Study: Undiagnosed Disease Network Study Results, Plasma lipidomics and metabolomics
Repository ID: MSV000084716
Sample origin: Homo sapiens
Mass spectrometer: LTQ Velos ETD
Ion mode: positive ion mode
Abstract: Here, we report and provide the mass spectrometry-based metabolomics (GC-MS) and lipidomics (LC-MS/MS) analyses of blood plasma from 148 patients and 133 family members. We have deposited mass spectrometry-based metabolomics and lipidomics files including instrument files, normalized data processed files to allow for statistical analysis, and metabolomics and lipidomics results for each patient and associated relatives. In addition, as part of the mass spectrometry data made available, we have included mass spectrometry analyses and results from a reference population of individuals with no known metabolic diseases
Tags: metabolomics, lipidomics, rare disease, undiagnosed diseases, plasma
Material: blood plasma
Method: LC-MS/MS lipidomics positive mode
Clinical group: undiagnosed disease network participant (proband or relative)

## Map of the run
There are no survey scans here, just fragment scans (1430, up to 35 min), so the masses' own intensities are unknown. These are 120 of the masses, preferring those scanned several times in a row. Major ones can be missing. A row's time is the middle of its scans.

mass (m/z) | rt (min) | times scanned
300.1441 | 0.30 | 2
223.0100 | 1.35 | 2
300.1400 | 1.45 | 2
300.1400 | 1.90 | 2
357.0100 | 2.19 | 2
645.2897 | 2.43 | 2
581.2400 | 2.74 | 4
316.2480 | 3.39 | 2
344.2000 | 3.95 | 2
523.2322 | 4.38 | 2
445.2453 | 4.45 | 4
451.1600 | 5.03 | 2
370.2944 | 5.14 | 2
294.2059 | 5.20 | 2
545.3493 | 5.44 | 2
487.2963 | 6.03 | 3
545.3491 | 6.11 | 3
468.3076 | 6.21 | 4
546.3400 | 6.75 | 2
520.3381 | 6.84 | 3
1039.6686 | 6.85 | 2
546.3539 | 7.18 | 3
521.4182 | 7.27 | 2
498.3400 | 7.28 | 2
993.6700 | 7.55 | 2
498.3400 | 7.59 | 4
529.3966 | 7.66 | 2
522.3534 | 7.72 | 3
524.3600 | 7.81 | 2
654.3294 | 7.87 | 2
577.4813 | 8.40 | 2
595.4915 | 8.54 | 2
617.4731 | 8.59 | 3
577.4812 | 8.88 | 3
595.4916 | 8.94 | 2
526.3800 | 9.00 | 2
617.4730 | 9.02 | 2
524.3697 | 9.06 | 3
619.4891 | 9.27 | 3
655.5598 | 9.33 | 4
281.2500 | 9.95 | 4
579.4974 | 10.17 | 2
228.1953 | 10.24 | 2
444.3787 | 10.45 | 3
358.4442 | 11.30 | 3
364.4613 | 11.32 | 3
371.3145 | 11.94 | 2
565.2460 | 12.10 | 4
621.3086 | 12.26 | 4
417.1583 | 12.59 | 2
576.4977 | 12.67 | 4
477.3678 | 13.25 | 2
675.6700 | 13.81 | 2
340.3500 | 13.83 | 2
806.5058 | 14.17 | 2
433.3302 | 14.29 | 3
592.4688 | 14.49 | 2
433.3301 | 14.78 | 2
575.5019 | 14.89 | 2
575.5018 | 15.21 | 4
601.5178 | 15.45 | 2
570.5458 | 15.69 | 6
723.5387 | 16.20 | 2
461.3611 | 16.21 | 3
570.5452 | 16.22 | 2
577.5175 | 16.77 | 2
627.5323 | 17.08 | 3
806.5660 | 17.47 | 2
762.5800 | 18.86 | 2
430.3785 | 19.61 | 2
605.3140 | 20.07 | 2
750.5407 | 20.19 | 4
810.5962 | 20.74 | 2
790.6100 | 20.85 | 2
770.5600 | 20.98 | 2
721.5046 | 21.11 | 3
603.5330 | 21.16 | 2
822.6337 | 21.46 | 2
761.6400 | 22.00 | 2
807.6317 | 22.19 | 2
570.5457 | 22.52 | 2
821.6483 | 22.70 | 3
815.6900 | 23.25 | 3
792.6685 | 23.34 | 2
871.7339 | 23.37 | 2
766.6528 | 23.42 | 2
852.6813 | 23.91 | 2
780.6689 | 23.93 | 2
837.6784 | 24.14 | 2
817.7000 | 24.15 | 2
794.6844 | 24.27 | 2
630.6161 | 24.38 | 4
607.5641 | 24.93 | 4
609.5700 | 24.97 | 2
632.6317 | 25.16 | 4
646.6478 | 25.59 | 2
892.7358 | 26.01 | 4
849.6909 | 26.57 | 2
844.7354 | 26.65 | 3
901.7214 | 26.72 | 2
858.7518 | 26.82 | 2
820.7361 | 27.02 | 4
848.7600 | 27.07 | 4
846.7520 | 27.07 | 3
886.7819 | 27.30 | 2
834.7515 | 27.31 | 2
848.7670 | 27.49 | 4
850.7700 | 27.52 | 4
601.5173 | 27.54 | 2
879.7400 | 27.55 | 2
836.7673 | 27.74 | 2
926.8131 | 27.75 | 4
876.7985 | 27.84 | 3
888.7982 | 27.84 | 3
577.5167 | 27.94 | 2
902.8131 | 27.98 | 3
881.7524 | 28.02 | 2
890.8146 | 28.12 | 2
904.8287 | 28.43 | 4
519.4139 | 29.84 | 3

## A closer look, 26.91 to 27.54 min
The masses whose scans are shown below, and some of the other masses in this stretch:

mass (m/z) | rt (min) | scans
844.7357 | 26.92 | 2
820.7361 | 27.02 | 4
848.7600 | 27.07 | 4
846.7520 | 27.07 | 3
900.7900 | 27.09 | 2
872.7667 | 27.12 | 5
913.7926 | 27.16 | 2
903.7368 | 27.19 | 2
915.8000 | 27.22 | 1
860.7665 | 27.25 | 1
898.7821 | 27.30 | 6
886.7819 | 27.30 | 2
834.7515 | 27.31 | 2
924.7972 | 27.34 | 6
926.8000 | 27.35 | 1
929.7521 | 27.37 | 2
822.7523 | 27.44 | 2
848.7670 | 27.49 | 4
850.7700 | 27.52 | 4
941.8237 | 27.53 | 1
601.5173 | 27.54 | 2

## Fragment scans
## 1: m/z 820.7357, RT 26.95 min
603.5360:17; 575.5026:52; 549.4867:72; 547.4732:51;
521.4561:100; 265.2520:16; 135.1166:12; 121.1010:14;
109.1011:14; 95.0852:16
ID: Level 3: TG 48:2 | C51H94O6 | [M+NH4]+. Only the total of carbons and double bonds is known.
Peaks: 95.0852 = C7H11+; 109.1011 = C8H13+; 121.1010 = C9H13+; 135.1166 = C10H15+; 265.2520 = C18H33O+; 521.4561 = C33H61O4+; 547.4732 = C35H63O4+; 549.4867 = C35H65O4+; 575.5026 = C37H67O4+; 603.5360 = C39H71O4+

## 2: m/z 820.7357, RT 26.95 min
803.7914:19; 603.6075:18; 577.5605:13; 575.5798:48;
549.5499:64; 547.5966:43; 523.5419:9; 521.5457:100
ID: Tentative composition C51H98NO6+. This scan alone may not settle the call.

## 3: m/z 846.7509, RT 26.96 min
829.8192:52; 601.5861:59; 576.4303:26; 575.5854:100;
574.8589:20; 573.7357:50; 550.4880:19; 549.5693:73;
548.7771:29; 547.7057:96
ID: Tentative composition C53H100NO6+. This scan alone may not settle the call.

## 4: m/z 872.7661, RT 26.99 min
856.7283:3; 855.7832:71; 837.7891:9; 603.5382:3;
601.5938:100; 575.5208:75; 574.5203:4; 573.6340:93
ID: Tentative composition C55H102NO6+.
Peaks: 573.6340 = C41H81+; 601.5938 = C41H77O2+

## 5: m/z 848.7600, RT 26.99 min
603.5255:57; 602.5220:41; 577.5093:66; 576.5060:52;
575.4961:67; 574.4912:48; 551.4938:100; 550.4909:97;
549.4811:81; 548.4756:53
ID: Tentative composition C53H100NO6+. The selected precursor is its M+2 isotope peak.

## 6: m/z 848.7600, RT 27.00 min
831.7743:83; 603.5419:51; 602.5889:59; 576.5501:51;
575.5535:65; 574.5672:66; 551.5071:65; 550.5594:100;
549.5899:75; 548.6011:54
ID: Tentative composition C53H100NO6+. The selected precursor is its M+2 isotope peak.

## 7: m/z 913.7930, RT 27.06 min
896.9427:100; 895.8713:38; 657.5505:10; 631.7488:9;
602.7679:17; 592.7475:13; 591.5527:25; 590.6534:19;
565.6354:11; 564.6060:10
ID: Tentative composition C57H105N2O6+. This ion alone may not settle the call.

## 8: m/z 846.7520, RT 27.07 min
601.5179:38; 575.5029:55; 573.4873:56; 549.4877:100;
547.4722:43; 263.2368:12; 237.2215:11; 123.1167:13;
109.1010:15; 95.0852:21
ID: triacylglycerol; TG 50:3; C53H96O6; [M+NH4]+.
Peaks: 95.0852 = C7H11+; 109.1010 = C8H13+; 123.1167 = C9H15+; 237.2215 = C16H29O+; 263.2368 = C18H31O+; 547.4722 = C35H63O4+; 549.4877 = C35H65O4+; 573.4873 = C37H65O4+; 575.5029 = C37H67O4+; 601.5179 = C39H69O4+

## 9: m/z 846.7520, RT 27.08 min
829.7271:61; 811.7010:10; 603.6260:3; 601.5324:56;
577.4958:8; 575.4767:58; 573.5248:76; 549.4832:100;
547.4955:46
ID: Tentative composition C53H100NO6+.

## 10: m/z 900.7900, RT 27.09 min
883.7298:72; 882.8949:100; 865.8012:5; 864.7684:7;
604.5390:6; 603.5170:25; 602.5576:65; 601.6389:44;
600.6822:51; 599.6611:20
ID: The ion is C57H104NO6+. The selected precursor is its M+2 isotope peak.

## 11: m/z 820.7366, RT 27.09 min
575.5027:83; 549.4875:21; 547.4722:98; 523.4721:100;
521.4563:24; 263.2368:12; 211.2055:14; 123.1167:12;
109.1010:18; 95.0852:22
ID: Lipid: TG 48:2 (C51H94O6, [M+NH4]+).
Peaks: 95.0852 = C7H11+; 109.1010 = C8H13+; 123.1167 = C9H15+; 211.2055 = C14H27O+; 263.2368 = C18H31O+; 521.4563 = C33H61O4+; 523.4721 = C33H63O4+; 547.4722 = C35H63O4+; 549.4875 = C35H65O4+; 575.5027 = C37H67O4+

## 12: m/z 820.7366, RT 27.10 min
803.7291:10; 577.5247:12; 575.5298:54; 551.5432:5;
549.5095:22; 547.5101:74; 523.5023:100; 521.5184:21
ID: The ion is C51H98NO6+. This scan alone may not settle the call.
Peaks: 547.5101 = C36H67O3+; 575.5298 = C37H69NO3+•

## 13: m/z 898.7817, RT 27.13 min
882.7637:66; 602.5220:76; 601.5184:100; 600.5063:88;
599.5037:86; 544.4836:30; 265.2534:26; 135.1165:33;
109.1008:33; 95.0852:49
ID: [M+NH4]+ of TG 54:5, C57H100O6 (rule-based lipid annotation).
Peaks: 95.0852 = C7H11+; 109.1008 = C8H13+; 135.1165 = C10H15+; 265.2534 = C18H33O+; 544.4836 = C36H64O3+•; 599.5037 = C39H67O4+; 601.5184 = C39H69O4+; 882.7637 = C57H102O6+•

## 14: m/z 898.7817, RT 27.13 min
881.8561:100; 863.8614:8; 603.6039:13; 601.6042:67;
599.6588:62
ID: The ion is C57H104NO6+. This scan alone may not settle the call.

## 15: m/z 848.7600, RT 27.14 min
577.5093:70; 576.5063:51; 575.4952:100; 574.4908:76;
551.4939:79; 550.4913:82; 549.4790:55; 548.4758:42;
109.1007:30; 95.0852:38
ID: The ion is C53H100NO6+. The selected precursor is its M+2 isotope peak.

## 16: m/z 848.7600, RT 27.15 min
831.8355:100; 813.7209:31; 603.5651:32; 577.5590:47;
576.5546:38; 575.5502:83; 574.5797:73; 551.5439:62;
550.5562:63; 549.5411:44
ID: Tentative composition C53H100NO6+. The selected precursor is its M+2 isotope peak.

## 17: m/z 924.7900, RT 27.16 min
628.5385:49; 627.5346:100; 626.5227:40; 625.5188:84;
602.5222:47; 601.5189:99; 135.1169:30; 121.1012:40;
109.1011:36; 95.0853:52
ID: Tentative composition C59H104NO6+.

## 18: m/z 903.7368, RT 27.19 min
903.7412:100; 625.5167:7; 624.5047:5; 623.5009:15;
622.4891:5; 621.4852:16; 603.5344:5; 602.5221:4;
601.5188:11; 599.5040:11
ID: Ion C57H100NaO6+, likely [M+Na]+ of C57H100O6; structure open. Likely class: Glycerolipids.

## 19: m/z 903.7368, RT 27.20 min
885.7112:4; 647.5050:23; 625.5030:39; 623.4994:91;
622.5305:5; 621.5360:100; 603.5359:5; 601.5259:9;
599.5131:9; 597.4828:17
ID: The ion is C57H100NaO6+. This scan alone may not settle the call.

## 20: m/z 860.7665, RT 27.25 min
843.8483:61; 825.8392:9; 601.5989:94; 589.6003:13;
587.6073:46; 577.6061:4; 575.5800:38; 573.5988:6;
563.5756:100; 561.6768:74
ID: Tentative composition C54H102NO6+. This scan alone may not settle the call.

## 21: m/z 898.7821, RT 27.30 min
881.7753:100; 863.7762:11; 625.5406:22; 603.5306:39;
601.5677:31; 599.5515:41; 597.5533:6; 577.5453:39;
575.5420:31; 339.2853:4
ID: The ion is C57H104NO6+.

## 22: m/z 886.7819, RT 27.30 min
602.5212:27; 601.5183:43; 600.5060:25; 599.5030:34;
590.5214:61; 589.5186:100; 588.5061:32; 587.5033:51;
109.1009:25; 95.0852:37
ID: Lipid: TG 53:4 (C56H100O6, [M+NH4]+).
Peaks: 95.0852 = C7H11+; 109.1009 = C8H13+; 587.5033 = C38H67O4+; 589.5186 = C38H69O4+; 599.5030 = C39H67O4+; 601.5183 = C39H69O4+

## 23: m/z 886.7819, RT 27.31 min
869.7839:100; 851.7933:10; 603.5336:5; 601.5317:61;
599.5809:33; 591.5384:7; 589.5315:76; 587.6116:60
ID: The ion is C56H104NO6+. This scan alone may not settle the call.

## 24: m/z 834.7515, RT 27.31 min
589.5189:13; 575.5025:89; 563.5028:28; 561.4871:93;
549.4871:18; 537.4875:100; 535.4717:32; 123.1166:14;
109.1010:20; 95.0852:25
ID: Level 3: TG 49:2 | C52H96O6 | [M+NH4]+.
Peaks: 95.0852 = C7H11+; 109.1010 = C8H13+; 123.1166 = C9H15+; 535.4717 = C34H63O4+; 537.4875 = C34H65O4+; 549.4871 = C35H65O4+; 561.4871 = C36H65O4+; 563.5028 = C36H67O4+; 575.5025 = C37H67O4+; 589.5189 = C38H69O4+

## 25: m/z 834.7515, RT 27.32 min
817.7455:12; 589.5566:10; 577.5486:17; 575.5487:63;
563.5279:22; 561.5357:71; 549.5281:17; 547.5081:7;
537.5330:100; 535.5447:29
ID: Tentative composition C52H100NO6+.

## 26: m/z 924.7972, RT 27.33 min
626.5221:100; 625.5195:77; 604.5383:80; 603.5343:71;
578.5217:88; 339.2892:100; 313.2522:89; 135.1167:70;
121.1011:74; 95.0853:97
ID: [M+NH4]+ of TG 56:6, C59H102O6 (rule-based lipid annotation).
Peaks: 95.0853 = C7H11+; 121.1011 = C9H13+; 135.1167 = C10H15+; 313.2522 = C22H33O+; 339.2892 = C21H39O3+; 603.5343 = C39H71O4+; 625.5195 = C41H69O4+

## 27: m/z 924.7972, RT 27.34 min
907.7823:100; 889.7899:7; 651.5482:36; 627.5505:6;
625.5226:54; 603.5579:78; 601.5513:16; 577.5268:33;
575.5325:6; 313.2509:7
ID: The ion is C59H106NO6+. This scan alone may not settle the call.

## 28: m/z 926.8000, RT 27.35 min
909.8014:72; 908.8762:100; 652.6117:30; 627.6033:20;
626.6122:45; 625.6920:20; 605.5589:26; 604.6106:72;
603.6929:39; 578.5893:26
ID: Tentative composition C59H106NO6+. The selected precursor is its M+2 isotope peak.

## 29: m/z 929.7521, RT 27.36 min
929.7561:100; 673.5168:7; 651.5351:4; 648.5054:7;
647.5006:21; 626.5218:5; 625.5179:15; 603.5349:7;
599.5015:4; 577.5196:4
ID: Elutes with scan 26, and together they fit one molecule, C59H102O6, as [M+NH4]+ there and [M+Na]+ here. That would make the ion C59H102NaO6+.
Peaks: 673.5168 = C43H70NaO4+; 929.7561 = precursor

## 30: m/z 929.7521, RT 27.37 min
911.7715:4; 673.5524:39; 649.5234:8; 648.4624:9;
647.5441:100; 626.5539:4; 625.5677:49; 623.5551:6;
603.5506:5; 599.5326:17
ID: Elutes with scan 26, and the two masses fit one molecule, C59H102O6, as [M+NH4]+ there and [M+Na]+ here. The ion is then C59H102NaO6+.

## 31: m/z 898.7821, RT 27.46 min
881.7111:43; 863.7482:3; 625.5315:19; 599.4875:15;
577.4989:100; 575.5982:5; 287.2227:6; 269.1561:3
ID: Tentative composition C57H104NO6+. Much of the strong signal is not assigned to this ion.

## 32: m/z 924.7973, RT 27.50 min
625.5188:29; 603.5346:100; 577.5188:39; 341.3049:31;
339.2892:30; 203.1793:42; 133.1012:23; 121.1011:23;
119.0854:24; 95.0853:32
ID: [M+NH4]+ of TG 56:6, C59H102O6 (rule-based lipid annotation).
Peaks: 95.0853 = C7H11+; 119.0854 = C9H11+; 121.1011 = C9H13+; 133.1012 = C10H13+; 203.1793 = C15H23+; 339.2892 = C21H39O3+; 341.3049 = C21H41O3+; 577.5188 = C37H69O4+; 603.5346 = C39H71O4+; 625.5188 = C41H69O4+

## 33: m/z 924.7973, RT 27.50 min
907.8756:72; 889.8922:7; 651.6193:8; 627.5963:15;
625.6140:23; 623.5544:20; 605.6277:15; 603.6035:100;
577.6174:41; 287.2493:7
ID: Tentative composition C59H106NO6+.

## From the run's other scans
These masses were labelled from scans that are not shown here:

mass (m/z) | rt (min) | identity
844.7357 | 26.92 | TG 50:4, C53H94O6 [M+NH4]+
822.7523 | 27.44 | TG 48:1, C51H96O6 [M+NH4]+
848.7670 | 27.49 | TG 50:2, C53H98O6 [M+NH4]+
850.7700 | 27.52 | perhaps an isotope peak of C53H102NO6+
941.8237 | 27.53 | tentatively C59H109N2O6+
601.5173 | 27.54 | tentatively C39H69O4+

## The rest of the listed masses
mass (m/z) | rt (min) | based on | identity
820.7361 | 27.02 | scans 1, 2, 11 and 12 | TG 48:2, C51H94O6 [M+NH4]+
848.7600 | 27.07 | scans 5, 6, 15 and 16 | perhaps an isotope peak of C53H100NO6+
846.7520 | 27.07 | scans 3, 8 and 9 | TG 50:3, C53H96O6 [M+NH4]+
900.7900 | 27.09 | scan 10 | perhaps an isotope peak of C57H104NO6+
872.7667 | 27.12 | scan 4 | tentatively C55H102NO6+
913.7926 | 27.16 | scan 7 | tentatively C57H105N2O6+
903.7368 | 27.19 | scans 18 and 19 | probably C57H100O6 [M+Na]+
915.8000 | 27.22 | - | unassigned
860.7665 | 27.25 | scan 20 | tentatively C54H102NO6+
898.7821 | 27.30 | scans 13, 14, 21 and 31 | TG 54:5, C57H100O6 [M+NH4]+
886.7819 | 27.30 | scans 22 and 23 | TG 53:4, C56H100O6 [M+NH4]+
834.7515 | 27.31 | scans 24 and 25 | TG 49:2, C52H96O6 [M+NH4]+
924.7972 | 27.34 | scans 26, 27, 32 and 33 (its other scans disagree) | TG 56:6, C59H102O6 [M+NH4]+
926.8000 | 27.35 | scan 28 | perhaps an isotope peak of C59H106NO6+
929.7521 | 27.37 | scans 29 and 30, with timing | probably [M+Na]+ of the molecule that gives 924.7972 (TG 56:6)

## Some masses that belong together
- At 27.34 min, 2 masses probably come from one molecule, TG 56:6 (C59H102O6): 924.7972 [M+NH4]+ and 929.7521 [M+Na]+.